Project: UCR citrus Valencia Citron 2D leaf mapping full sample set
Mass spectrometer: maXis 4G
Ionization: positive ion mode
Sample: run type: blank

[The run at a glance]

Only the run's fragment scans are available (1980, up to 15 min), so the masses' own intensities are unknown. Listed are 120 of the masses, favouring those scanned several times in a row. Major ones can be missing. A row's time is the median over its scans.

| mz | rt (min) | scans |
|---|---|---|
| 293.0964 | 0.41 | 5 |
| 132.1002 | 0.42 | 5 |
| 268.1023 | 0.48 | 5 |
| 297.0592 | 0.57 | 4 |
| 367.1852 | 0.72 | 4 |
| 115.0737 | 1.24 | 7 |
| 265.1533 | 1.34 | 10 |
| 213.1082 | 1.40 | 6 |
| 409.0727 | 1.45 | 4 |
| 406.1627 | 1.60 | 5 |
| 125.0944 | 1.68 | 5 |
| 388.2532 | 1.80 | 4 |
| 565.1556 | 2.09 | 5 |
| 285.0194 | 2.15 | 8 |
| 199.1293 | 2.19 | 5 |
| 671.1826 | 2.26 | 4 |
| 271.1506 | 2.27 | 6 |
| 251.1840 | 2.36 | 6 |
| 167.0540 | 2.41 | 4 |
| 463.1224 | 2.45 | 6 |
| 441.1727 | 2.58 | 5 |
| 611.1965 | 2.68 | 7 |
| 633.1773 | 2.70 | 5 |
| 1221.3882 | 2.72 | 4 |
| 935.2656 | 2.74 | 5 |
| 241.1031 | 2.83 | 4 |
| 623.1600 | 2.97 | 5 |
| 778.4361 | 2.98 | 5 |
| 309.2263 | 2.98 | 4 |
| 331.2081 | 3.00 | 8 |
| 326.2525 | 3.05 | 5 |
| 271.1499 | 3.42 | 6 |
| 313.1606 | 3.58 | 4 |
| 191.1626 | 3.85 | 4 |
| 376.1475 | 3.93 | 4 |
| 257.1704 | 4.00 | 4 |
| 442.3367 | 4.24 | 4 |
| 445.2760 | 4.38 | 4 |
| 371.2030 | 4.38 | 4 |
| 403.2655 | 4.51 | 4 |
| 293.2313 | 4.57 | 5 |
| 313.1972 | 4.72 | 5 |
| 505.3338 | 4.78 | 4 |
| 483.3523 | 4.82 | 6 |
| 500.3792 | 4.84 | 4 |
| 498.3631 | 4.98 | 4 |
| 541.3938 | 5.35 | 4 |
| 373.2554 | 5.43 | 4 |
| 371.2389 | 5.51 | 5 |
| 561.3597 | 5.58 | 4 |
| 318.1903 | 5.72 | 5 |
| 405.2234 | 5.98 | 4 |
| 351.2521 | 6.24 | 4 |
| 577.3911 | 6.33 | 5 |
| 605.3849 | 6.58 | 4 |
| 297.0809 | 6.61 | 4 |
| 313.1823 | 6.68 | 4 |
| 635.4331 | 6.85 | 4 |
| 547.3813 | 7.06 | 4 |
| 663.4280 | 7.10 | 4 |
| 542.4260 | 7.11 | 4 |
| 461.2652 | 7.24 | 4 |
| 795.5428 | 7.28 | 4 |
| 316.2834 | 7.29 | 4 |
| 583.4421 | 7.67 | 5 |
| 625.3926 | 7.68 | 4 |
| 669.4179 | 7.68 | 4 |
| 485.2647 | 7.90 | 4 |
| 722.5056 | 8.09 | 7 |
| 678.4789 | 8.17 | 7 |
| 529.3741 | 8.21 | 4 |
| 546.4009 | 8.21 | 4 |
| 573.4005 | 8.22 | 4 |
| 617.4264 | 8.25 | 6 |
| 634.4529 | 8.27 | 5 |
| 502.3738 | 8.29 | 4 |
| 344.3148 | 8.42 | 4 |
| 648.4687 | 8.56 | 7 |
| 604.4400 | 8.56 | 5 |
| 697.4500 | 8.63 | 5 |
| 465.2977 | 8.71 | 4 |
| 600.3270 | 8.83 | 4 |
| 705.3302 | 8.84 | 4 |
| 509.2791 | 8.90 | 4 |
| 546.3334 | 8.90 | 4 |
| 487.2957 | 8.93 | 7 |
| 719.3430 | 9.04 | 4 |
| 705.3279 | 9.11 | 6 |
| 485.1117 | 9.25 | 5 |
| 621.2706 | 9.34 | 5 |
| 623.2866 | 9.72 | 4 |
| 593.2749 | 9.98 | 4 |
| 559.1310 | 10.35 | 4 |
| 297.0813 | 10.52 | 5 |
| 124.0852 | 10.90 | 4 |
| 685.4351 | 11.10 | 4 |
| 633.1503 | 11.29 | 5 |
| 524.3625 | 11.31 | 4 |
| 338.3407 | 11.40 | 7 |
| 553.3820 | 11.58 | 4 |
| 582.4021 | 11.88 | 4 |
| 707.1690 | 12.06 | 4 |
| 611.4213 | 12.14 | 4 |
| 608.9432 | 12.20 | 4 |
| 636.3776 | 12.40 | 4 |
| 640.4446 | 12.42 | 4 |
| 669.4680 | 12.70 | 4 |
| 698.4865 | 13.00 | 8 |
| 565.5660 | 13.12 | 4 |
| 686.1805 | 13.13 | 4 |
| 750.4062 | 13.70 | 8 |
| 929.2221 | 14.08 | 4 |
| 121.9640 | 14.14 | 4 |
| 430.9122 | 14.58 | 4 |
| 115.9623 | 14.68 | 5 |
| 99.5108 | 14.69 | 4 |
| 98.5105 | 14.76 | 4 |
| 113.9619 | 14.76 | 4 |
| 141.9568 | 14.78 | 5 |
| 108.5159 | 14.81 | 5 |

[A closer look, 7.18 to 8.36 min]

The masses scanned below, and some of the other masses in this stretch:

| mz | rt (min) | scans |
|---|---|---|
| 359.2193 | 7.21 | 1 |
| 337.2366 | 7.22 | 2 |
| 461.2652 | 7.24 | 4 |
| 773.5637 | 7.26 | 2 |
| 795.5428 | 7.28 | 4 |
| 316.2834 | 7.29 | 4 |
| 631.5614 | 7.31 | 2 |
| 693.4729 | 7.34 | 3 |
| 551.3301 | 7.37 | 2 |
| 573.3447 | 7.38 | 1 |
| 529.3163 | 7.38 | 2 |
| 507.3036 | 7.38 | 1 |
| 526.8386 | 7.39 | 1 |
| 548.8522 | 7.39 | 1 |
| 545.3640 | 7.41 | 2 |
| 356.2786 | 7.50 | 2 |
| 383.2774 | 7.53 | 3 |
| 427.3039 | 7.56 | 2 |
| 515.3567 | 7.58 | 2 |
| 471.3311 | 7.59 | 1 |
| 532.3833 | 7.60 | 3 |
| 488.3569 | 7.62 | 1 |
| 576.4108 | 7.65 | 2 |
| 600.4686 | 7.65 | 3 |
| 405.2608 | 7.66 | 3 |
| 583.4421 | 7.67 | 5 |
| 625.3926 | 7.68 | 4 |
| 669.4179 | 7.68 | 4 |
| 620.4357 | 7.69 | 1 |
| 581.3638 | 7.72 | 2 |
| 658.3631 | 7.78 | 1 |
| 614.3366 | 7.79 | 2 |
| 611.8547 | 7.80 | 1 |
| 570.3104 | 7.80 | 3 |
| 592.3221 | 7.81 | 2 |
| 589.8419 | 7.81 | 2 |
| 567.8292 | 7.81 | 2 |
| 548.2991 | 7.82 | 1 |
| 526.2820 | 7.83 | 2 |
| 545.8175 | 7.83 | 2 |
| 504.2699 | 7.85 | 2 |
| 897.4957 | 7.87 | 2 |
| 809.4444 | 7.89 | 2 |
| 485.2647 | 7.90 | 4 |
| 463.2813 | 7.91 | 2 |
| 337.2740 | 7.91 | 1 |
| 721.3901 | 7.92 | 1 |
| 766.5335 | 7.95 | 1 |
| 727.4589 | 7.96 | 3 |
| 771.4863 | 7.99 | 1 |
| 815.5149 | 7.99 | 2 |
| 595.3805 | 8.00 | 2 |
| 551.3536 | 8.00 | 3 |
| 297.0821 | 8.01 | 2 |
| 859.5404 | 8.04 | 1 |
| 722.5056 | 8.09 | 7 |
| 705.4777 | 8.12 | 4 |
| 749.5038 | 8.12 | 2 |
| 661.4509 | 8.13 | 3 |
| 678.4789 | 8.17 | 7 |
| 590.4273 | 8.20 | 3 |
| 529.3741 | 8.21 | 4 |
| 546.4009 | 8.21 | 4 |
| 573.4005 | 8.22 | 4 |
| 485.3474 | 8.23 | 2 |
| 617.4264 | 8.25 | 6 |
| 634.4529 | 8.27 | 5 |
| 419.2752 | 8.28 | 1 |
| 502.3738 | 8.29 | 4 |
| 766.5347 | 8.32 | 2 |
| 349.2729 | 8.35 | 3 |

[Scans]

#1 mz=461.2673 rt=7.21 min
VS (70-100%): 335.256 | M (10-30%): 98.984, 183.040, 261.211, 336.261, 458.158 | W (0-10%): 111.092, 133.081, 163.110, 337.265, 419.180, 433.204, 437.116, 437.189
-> Tentative composition C23H42O7P+.
Chance of each structure for C23H41O7P [M+H]+: 0.38 CCC=CCC=CCC=CCCCCCCCC(=O)OCC(O)COP(=O)(O)OCC; 0.09 CCCCCC=CCC=CCC=CCCCCC(=O)OCC(O)COP(=O)(O)OCC; 0.53 none of these
Fragment ions: 98.984 H4O4P+; 163.110 C11H15O+; 183.040 C5H12O5P+; 335.256 C21H35O3+

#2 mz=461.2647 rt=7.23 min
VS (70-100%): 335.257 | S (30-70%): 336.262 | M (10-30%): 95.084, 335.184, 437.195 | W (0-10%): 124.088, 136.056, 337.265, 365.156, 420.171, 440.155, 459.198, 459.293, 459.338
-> C23H42O7P+; most likely C23H41O7P as [M+H]+. No structure assigned. A better scan would help confirm this.
Chance of each structure for C23H41O7P [M+H]+: 0.22 CCC=CCC=CCC=CCCCCCCCC(=O)OCC(O)COP(=O)(O)OCC; 0.17 CCCCCC=CCC=CCC=CCCCCC(=O)OCC(O)COP(=O)(O)OCC; 0.61 none of these
Fragment ions: 95.084 C7H11+; 335.257 C21H35O3+

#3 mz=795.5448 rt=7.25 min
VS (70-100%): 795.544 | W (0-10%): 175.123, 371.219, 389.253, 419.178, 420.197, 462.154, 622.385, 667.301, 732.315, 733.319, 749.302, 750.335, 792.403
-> Tentative composition C39H80NaO14+. Another ion of the same compound would help confirm this.

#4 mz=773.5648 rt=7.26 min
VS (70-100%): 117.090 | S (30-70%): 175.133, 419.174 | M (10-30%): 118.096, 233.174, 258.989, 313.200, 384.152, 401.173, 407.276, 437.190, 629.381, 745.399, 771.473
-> Tentative composition C39H81O14+. A better scan would help confirm this.
Chance of each structure for C39H80O14 [M+H]+: 0.24 CC(O)COC(C)COC(C)COC(C)COC(C)COC(C)COC(C)COC(C)COC(C)COC(C)COC(C)COC(C)COC(C)CO; 0.76 none of these
Fragment ions: 117.090 C6H13O2+; 175.133 C9H19O3+; 233.174 C12H25O4+; 313.200 C17H29O5+; 407.276 C24H39O5+; 419.174 C15H31O13+

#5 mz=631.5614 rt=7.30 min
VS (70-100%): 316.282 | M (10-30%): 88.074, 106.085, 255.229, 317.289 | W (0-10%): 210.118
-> Ion formula C36H75N2O6+; adduct and structure open.
Fragment ions: 106.085 C4H12NO2+; 255.229 C16H31O2+; 316.282 C18H38NO3+

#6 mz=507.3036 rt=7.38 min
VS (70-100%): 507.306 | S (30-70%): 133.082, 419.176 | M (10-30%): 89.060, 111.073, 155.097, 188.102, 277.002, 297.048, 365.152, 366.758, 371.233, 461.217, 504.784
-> Small ions: 89.060 C4H9O2+. Commonly read as 89.060 (polyethylene glycol unit), though other structures fit.

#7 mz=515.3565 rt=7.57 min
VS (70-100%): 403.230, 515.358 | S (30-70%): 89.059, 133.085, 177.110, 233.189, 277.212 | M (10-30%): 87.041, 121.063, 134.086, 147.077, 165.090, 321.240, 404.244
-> [M+H]+ of C28H50O8; best candidate, uncertain: CC(C)(C)CC(C)(C)c1ccc(OCCOCCOCCOCCOCCOCCOCCO)cc1. Class: Benzene and substituted derivatives.
Chance of each structure for C28H50O8 [M+H]+: 0.66 CC(C)(C)CC(C)(C)c1ccc(OCCOCCOCCOCCOCCOCCOCCO)cc1; 0.34 none of these
Fragment ions: 121.063 C8H9O+; 165.090 C10H13O2+; 233.189 C16H25O+; 321.240 C20H33O3+; 403.230 C20H35O8+; 515.358 C28H51O8+ (precursor)

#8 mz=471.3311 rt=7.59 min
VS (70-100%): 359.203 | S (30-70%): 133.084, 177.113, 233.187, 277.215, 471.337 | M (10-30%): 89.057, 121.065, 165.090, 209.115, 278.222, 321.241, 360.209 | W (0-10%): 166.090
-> [M+H]+ of C26H46O7; best candidate, uncertain: CC(C)(C)CC(C)(C)c1ccc(OCCOCCOCCOCCOCCOCCO)cc1. Class: Benzene and substituted derivatives.
Chance of each structure for C26H46O7 [M+H]+: 0.56 CC(C)(C)CC(C)(C)c1ccc(OCCOCCOCCOCCOCCOCCO)cc1; 0.44 none of these
Fragment ions: 121.065 C8H9O+; 165.090 C10H13O2+; 209.115 C12H17O3+; 233.187 C16H25O+; 277.215 C18H29O2+; 321.241 C20H33O3+; 359.203 C18H31O7+

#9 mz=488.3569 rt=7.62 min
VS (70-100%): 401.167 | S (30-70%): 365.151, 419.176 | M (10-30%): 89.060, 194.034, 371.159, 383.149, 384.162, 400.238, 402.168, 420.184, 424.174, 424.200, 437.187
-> Ion formula C26H50NO7+; adduct and structure open. A better scan would help confirm this. Some main peaks are unassigned, so the spectrum may be mixed.

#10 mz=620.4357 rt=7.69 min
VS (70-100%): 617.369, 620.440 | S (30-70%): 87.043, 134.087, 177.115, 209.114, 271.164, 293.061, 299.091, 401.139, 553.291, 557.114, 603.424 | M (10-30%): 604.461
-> Small ions: 87.043 C4H7O2+.

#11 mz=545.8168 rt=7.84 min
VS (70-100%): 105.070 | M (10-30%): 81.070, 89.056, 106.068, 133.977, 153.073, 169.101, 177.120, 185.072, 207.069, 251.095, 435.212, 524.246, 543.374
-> Small ions: 169.101 C13H13+, 105.070 C8H9+, 81.070 C6H9+.

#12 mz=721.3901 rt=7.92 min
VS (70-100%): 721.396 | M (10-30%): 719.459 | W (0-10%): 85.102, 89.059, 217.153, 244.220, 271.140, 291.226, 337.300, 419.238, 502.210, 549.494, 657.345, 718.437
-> Small ions: 89.059 C4H9O2+, 85.102 C6H13+. Commonly read as 89.059 (polyethylene glycol unit), though other structures fit.

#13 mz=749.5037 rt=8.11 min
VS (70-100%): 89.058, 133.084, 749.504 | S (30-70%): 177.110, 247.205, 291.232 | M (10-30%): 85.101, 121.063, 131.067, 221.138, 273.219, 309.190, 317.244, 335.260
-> Tentative composition C39H73O13+. A better scan would help confirm this.

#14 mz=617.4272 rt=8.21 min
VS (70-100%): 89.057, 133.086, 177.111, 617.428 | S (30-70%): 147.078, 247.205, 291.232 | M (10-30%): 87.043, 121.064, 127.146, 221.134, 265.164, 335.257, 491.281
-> Likely Nonoxynol-9, CCCCCCCCCc1ccc(OCCOCCOCCOCCOCCOCCOCCOCCOCCO)cc1 or a close isomer (C33H60O10, [M+H]+).
Chance of each structure for C33H60O10 [M+H]+: 0.37 Nonoxynol-9, CCCCCCCCCc1ccc(OCCOCCOCCOCCOCCOCCOCCOCCOCCO)cc1; 0.13 CCC(C)CC(C)(CC)c1ccc(OCCOCCOCCOCCOCCOCCOCCOCCOCCO)cc1; 0.09 CCC(C)CCC(CC)c1ccc(OCCOCCOCCOCCOCCOCCOCCOCCOCCO)cc1; 0.06 CCCCCCC(C)(C)c1ccc(OCCOCCOCCOCCOCCOCCOCCOCCOCCO)cc1; 0.35 none of these
Fragment ions: 87.043 C4H7O2+; 121.064 C8H9O+; 133.086 C6H13O3+; 177.111 C8H17O4+; 247.205 C17H27O+; 265.164 C12H25O6+; 291.232 C19H31O2+; 335.257 C21H35O3+; 491.281 C24H43O10+; 617.428 C33H61O10+ (precursor)

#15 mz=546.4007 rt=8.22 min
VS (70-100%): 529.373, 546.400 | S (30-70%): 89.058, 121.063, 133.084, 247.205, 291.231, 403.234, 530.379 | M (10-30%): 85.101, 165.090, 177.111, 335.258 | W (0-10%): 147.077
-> C29H56NO8+; most likely C29H52O8 as [M+NH4]+. No structure assigned.
Chance of each structure for C29H52O8 [M+NH4]+: 0.21 CCCCCCC(C)(C)c1ccc(OCCOCCOCCOCCOCCOCCOCCO)cc1; 0.12 CCCCCCCCCc1ccc(OCCOCCOCCOCCOCCOCCOCCO)cc1; 0.67 none of these
Fragment ions: 85.101 C6H13+; 121.063 C8H9O+; 165.090 C10H13O2+; 247.205 C17H27O+; 291.231 C19H31O2+; 403.234 C20H35O8+; 529.373 C29H53O8+; 546.400 C29H56NO8+ (precursor)

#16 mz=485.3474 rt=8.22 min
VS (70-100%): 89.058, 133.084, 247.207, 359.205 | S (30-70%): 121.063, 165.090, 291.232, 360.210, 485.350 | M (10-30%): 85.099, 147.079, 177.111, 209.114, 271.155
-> C27H49O7+; most likely C27H48O7 as [M+H]+. No structure assigned. Class: Benzene and substituted derivatives.
Chance of each structure for C27H48O7 [M+H]+: 0.26 CCCCCCC(C)(C)c1ccc(OCCOCCOCCOCCOCCOCCO)cc1; 0.05 CCCCCCCCCc1ccc(OCCOCCOCCOCCOCCOCCO)cc1; 0.69 none of these
Fragment ions: 121.063 C8H9O+; 147.079 C10H11O+; 165.090 C10H13O2+; 247.207 C17H27O+; 271.155 C14H23O5+; 291.232 C19H31O2+; 359.205 C18H31O7+; 485.350 C27H49O7+ (precursor)

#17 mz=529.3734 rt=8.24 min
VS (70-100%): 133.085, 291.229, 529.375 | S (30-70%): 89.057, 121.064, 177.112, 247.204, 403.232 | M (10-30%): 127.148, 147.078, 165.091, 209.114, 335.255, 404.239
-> Elutes with scan 15, and together they fit one molecule, C29H52O8, as [M+NH4]+ there and [M+H]+ here. The ion is then C29H53O8+.
Chance of each structure for C29H52O8 [M+H]+: 0.09 CCCCCCC(C)(C)c1ccc(OCCOCCOCCOCCOCCOCCOCCO)cc1; 0.08 CCCCCCCCCc1ccc(OCCOCCOCCOCCOCCOCCOCCO)cc1; 0.83 none of these
Fragment ions: 121.064 C8H9O+; 127.148 C9H19+; 165.091 C10H13O2+; 247.204 C17H27O+; 291.229 C19H31O2+; 335.255 C21H35O3+; 403.232 C20H35O8+; 529.375 C29H53O8+ (precursor)

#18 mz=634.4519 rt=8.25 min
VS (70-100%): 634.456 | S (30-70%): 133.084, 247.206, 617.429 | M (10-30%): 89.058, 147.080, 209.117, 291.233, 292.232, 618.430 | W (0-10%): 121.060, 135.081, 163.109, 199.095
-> Appears at about the same time as scan 14, and the two masses fit one molecule, C33H60O10, as [M+H]+ there and [M+NH4]+ here. [M+NH4]+ of C33H60O10; best candidate, uncertain: Nonoxynol-9, CCCCCCCCCc1ccc(OCCOCCOCCOCCOCCOCCOCCOCCOCCO)cc1. A better scan would help confirm this.
Chance of each structure for C33H60O10 [M+NH4]+: 0.58 Nonoxynol-9, CCCCCCCCCc1ccc(OCCOCCOCCOCCOCCOCCOCCOCCOCCO)cc1; 0.14 CCCCCCC(C)(C)c1ccc(OCCOCCOCCOCCOCCOCCOCCOCCOCCO)cc1; 0.05 CCC(C)CCC(CC)c1ccc(OCCOCCOCCOCCOCCOCCOCCOCCOCCO)cc1; 0.03 CCC(C)CC(C)(CC)c1ccc(OCCOCCOCCOCCOCCOCCOCCOCCOCCO)cc1; 0.20 none of these
Fragment ions: 133.084 C6H13O3+; 135.081 C9H11O+; 147.080 C10H11O+; 199.095 C10H15O4+; 209.117 C12H17O3+; 247.206 C17H27O+; 291.233 C19H31O2+; 617.429 C33H61O10+; 634.456 C33H64NO10+ (precursor)

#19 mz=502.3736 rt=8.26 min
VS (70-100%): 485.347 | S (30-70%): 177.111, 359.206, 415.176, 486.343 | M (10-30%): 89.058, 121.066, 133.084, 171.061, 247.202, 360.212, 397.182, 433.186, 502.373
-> Appears at about the same time as scan 16, and together they fit one molecule, C27H48O7, as [M+H]+ there and [M+NH4]+ here. That would make the ion C27H52NO7+.
Fragment ions: 359.206 C18H31O7+; 485.347 C27H49O7+; 486.343 C26H48NO7+; 502.373 C27H52NO7+ (precursor)

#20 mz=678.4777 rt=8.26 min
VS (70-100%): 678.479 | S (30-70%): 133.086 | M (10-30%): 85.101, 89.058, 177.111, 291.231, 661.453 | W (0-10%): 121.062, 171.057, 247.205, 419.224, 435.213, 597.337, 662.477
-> C35H68NO11+; most likely C35H64O11 as [M+NH4]+. No structure assigned.

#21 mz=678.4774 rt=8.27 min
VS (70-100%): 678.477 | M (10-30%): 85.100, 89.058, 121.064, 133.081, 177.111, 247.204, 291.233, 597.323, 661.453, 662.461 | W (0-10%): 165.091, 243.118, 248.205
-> C35H68NO11+; most likely C35H64O11 as [M+NH4]+. No structure assigned.
Chance of each structure for C35H64O11 [M+NH4]+: 0.44 CCCCCCCCCc1ccc(OCCOCCOCCOCCOCCOCCOCCOCCOCCOCCO)cc1; 0.07 CCCCCCCCCc1ccccc1OCCOCCOCCOCCOCCOCCOCCOCCOCCOCCO; 0.05 CC(C)CCCCCCc1ccc(OCCOCCOCCOCCOCCOCCOCCOCCOCCOCCO)cc1; 0.04 CC(C)C(C)CC(C)(C)c1ccc(OCCOCCOCCOCCOCCOCCOCCOCCOCCOCCO)cc1; 0.04 CC(C)CC(C)CC(C)c1ccc(OCCOCCOCCOCCOCCOCCOCCOCCOCCOCCO)cc1; 0.36 none of these
Fragment ions: 85.100 C6H13+; 121.064 C8H9O+; 165.091 C10H13O2+; 177.111 C8H17O4+; 243.118 C19H15+; 247.204 C17H27O+; 291.233 C19H31O2+; 661.453 C35H65O11+; 678.477 C35H68NO11+ (precursor)

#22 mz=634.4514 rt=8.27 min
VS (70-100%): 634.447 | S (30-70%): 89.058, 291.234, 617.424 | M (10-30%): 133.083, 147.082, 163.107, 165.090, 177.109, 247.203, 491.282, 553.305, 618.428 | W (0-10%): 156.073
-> Elutes with scan 14, and together they fit one molecule, C33H60O10, as [M+H]+ there and [M+NH4]+ here. [M+NH4]+ of C33H60O10; best candidate, uncertain: Nonoxynol-9, CCCCCCCCCc1ccc(OCCOCCOCCOCCOCCOCCOCCOCCOCCO)cc1.

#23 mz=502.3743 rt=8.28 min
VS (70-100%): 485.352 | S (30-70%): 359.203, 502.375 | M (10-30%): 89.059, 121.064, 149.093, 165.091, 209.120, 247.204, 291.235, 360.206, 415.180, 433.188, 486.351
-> Comes out with scan 16, and the two masses fit one molecule, C27H48O7, as [M+H]+ there and [M+NH4]+ here. The ion is then C27H52NO7+.

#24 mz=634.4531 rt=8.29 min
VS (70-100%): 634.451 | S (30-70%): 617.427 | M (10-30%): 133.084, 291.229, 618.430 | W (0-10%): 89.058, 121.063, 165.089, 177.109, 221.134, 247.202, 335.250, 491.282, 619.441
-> Elutes with scan 14, and together they fit one molecule, C33H60O10, as [M+H]+ there and [M+NH4]+ here. [M+NH4]+ of C33H60O10; best candidate, uncertain: Nonoxynol-9, CCCCCCCCCc1ccc(OCCOCCOCCOCCOCCOCCOCCOCCOCCO)cc1.
Chance of each structure for C33H60O10 [M+NH4]+: 0.51 Nonoxynol-9, CCCCCCCCCc1ccc(OCCOCCOCCOCCOCCOCCOCCOCCOCCO)cc1; 0.07 CCC(C)CCC(CC)c1ccc(OCCOCCOCCOCCOCCOCCOCCOCCOCCO)cc1; 0.06 CCC(C)CC(C)(CC)c1ccc(OCCOCCOCCOCCOCCOCCOCCOCCOCCO)cc1; 0.05 CCCCCCC(C)(C)c1ccc(OCCOCCOCCOCCOCCOCCOCCOCCOCCO)cc1; 0.31 none of these
Fragment ions: 89.058 C4H9O2+; 133.084 C6H13O3+; 221.134 C17H17+; 291.229 C19H31O2+; 491.282 C24H43O10+; 617.427 C33H61O10+; 634.451 C33H64NO10+ (precursor)

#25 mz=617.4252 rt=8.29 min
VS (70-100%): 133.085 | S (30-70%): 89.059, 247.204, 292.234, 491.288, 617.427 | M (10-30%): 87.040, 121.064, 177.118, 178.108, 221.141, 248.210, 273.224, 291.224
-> [M+H]+ of C33H60O10; best candidate, uncertain: Nonoxynol-9, CCCCCCCCCc1ccc(OCCOCCOCCOCCOCCOCCOCCOCCOCCO)cc1.
Chance of each structure for C33H60O10 [M+H]+: 0.58 Nonoxynol-9, CCCCCCCCCc1ccc(OCCOCCOCCOCCOCCOCCOCCOCCOCCO)cc1; 0.42 none of these
Fragment ions: 89.059 C4H9O2+; 121.064 C8H9O+; 133.085 C6H13O3+; 247.204 C17H27O+; 491.288 C24H43O10+; 617.427 C33H61O10+ (precursor)

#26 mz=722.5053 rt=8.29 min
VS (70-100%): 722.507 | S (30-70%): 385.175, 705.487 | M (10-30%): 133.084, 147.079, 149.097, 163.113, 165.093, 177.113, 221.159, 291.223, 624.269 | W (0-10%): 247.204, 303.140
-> Ion formula C37H72NO12+; adduct and structure open. A better scan would help confirm this.

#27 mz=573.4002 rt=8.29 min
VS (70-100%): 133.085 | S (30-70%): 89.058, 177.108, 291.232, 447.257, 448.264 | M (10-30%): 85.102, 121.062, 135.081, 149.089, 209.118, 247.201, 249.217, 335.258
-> C31H57O9+; most likely C31H56O9 as [M+H]+. No structure assigned.
Chance of each structure for C31H56O9 [M+H]+: 0.48 CCCCCCCCCc1ccc(OCCOCCOCCOCCOCCOCCOCCOCCO)cc1; 0.52 none of these
Fragment ions: 85.102 C6H13+; 135.081 C9H11O+; 209.118 C12H17O3+; 291.232 C19H31O2+; 335.258 C21H35O3+; 447.257 C22H39O9+

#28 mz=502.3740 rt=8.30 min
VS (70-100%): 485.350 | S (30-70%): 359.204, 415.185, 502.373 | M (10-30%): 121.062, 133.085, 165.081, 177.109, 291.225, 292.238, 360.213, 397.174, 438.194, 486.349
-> Comes out with scan 16, and the two masses fit one molecule, C27H48O7, as [M+H]+ there and [M+NH4]+ here. That would make the ion C27H52NO7+.
Chance of each structure for C27H48O7 [M+NH4]+: 0.14 CCCCCCCCCc1ccc(OCCOCCOCCOCCOCCOCCO)cc1; 0.86 none of these
Fragment ions: 359.204 C18H31O7+; 485.350 C27H49O7+; 502.373 C27H52NO7+ (precursor)

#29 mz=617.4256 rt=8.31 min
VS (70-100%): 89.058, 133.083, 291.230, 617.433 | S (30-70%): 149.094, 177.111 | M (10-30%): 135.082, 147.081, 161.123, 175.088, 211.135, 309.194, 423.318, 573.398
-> Small ions: 89.058 C4H9O2+. Commonly read as 89.058 (polyethylene glycol unit), though other structures fit.

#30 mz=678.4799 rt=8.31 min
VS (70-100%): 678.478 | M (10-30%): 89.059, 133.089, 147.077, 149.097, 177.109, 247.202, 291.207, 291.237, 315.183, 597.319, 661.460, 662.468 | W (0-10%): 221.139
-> Tentative composition C35H68NO11+.

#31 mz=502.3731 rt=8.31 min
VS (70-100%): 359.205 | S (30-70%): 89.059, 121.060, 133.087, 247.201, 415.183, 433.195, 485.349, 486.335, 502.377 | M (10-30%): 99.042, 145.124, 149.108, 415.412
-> Elutes with scan 16, and the two masses fit one molecule, C27H48O7, as [M+H]+ there and [M+NH4]+ here. So this ion is probably C27H52NO7+.

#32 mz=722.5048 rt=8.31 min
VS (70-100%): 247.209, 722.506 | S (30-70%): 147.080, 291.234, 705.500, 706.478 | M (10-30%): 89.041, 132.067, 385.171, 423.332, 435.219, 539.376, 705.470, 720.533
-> Tentative composition C37H72NO12+. A better scan would help confirm this.

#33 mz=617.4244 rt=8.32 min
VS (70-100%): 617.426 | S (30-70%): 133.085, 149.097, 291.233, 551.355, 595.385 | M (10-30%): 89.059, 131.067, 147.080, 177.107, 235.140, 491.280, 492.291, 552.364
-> [M+H]+ of C33H60O10; best candidate, uncertain: Nonoxynol-9, CCCCCCCCCc1ccc(OCCOCCOCCOCCOCCOCCOCCOCCOCCO)cc1.

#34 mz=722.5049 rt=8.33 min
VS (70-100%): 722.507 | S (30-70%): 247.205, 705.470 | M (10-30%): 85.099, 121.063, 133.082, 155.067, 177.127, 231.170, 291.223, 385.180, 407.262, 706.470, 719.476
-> Tentative composition C37H72NO12+. A better scan would help confirm this.

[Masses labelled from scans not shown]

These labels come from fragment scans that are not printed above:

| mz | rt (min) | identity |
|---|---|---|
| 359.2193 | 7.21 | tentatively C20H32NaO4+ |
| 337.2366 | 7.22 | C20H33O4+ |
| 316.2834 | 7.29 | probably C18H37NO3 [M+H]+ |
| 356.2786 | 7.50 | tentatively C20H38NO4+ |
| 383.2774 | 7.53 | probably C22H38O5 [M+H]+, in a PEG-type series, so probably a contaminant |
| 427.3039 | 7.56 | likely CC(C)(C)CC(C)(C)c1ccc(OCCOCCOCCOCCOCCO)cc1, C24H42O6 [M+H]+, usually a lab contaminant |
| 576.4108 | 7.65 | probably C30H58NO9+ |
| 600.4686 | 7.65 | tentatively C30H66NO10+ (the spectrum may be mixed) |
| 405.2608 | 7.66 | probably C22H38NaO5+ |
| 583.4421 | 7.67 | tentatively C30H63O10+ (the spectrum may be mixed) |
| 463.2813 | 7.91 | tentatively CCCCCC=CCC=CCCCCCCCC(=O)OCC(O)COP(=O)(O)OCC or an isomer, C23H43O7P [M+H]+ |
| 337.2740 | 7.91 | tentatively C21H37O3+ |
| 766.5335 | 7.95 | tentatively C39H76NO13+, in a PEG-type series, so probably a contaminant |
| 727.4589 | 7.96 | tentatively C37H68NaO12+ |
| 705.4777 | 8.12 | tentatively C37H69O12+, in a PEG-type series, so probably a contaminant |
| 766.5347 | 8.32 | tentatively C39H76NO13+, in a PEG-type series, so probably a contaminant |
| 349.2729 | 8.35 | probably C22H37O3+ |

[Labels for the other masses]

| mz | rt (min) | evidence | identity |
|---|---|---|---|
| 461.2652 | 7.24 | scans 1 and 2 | probably C23H41O7P [M+H]+ |
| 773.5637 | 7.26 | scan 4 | tentatively C39H81O14+ |
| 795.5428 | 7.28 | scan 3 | tentatively C39H80NaO14+ |
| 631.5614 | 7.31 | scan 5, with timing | probably [2M+H]+ of the molecule that gives 316.2834 (C18H37NO3) |
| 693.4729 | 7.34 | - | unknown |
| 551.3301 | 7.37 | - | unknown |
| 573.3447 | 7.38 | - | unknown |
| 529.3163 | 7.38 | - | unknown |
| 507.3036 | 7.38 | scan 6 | unknown |
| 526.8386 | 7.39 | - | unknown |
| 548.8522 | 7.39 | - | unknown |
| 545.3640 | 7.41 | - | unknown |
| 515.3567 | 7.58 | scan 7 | tentatively CC(C)(C)CC(C)(C)c1ccc(OCCOCCOCCOCCOCCOCCOCCO)cc1, C28H50O8 [M+H]+, usually a lab contaminant |
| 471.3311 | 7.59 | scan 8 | tentatively CC(C)(C)CC(C)(C)c1ccc(OCCOCCOCCOCCOCCOCCO)cc1, C26H46O7 [M+H]+, usually a lab contaminant |
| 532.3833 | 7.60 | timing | probably [M+NH4]+ of the molecule that gives 515.3567 (C28H50O8), usually a lab contaminant |
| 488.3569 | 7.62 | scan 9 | probably C26H50NO7+ (the spectrum may be mixed) |
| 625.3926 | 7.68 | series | likely a PEG-type polymer or detergent, in a series with steps of C2H4O |
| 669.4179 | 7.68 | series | likely a PEG-type polymer or detergent, in a series with steps of C2H4O |
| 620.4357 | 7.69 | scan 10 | unknown |
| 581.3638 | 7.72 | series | likely a PEG-type polymer or detergent, in a series with steps of C2H4O |
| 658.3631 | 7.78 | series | likely a PEG-type polymer or detergent, in a series with steps of C2H4O |
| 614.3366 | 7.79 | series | likely a PEG-type polymer or detergent, in a series with steps of C2H4O |
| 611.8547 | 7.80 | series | likely a PEG-type polymer or detergent, in a series with steps of C2H4O |
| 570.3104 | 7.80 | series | likely a PEG-type polymer or detergent, in a series with steps of C2H4O |
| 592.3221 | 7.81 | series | likely a PEG-type polymer or detergent, in a series with steps of C2H4O |
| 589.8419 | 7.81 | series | likely a PEG-type polymer or detergent, in a series with steps of C2H4O |
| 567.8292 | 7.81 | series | likely a PEG-type polymer or detergent, in a series with steps of C2H4O |
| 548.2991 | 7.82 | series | likely a PEG-type polymer or detergent, in a series with steps of C2H4O |
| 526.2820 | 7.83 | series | likely a PEG-type polymer or detergent, in a series with steps of C2H4O |
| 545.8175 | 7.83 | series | likely a PEG-type polymer or detergent, in a series with steps of C2H4O |
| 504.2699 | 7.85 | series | likely a PEG-type polymer or detergent, in a series with steps of C2H4O |
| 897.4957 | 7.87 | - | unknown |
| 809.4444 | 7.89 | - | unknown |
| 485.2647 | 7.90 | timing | probably [M+Na]+ of the molecule that gives 463.2813 (tentatively CCCCCC=CCC=CCCCCCCCC(=O)OCC(O)COP(=O)(O)OCC or an isomer) |
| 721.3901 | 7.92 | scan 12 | unknown |
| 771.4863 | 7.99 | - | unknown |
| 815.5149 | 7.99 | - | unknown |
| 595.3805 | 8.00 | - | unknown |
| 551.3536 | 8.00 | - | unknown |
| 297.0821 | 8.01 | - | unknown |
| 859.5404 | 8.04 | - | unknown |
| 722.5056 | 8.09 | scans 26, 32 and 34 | probably C37H72NO12+, in a PEG-type series, so probably a contaminant |
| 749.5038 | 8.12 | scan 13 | tentatively C39H73O13+, in a PEG-type series, so probably a contaminant |
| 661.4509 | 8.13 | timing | probably [M+H]+ of the molecule that gives 678.4789 (C35H64O11), in a PEG-type series, so probably a contaminant |
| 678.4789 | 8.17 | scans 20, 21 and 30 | probably C35H64O11 [M+NH4]+, in a PEG-type series, so probably a contaminant |
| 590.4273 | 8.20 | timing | probably [M+NH4]+ of the molecule that gives 573.4005 (C31H56O9), in a PEG-type series, so probably a contaminant |
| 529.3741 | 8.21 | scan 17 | probably C29H52O8 [M+H]+, in a PEG-type series, so probably a contaminant |
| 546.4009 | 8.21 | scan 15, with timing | probably [M+NH4]+ of the molecule that gives 529.3741 (C29H52O8), in a PEG-type series, so probably a contaminant |
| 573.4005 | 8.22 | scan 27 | probably C31H56O9 [M+H]+, in a PEG-type series, so probably a contaminant |
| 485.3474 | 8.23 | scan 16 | probably C27H48O7 [M+H]+, in a PEG-type series, so probably a contaminant |
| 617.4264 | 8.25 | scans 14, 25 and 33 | likely Nonoxynol-9 or an isomer, C33H60O10 [M+H]+, usually a lab contaminant |
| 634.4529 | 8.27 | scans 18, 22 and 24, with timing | probably [M+NH4]+ of the molecule that gives 617.4264 (likely Nonoxynol-9 or an isomer), usually a lab contaminant |
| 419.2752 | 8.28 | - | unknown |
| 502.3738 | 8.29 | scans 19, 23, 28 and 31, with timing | probably [M+NH4]+ of the molecule that gives 485.3474 (C27H48O7), in a PEG-type series, so probably a contaminant |

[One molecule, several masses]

- At 7.29 min, 2 masses probably come from one molecule, C18H37NO3: 316.2834 [M+H]+ and 631.5614 [2M+H]+.
- At 7.58 min, 2 masses probably come from one molecule, tentatively CC(C)(C)CC(C)(C)c1ccc(OCCOCCOCCOCCOCCOCCOCCO)cc1 (C28H50O8), usually a lab contaminant: 515.3567 [M+H]+ and 532.3833 [M+NH4]+.
- At 7.91 min, 2 masses probably come from one molecule, tentatively CCCCCC=CCC=CCCCCCCCC(=O)OCC(O)COP(=O)(O)OCC or an isomer (C23H43O7P): 463.2813 [M+H]+ and 485.2647 [M+Na]+.
- At 8.17 min, 2 masses probably come from one molecule, C35H64O11, in a PEG-type series, so probably a contaminant: 678.4789 [M+NH4]+ and 661.4509 [M+H]+.
- At 8.21 min, 2 masses probably come from one molecule, C29H52O8, in a PEG-type series, so probably a contaminant: 529.3741 [M+H]+ and 546.4009 [M+NH4]+.
- At 8.22 min, 2 masses probably come from one molecule, C31H56O9, in a PEG-type series, so probably a contaminant: 573.4005 [M+H]+ and 590.4273 [M+NH4]+.
- At 8.23 min, 2 masses probably come from one molecule, C27H48O7, in a PEG-type series, so probably a contaminant: 485.3474 [M+H]+ and 502.3738 [M+NH4]+.
- At 8.25 min, 2 masses probably come from one molecule, likely Nonoxynol-9 or an isomer (C33H60O10), usually a lab contaminant: 617.4264 [M+H]+ and 634.4529 [M+NH4]+.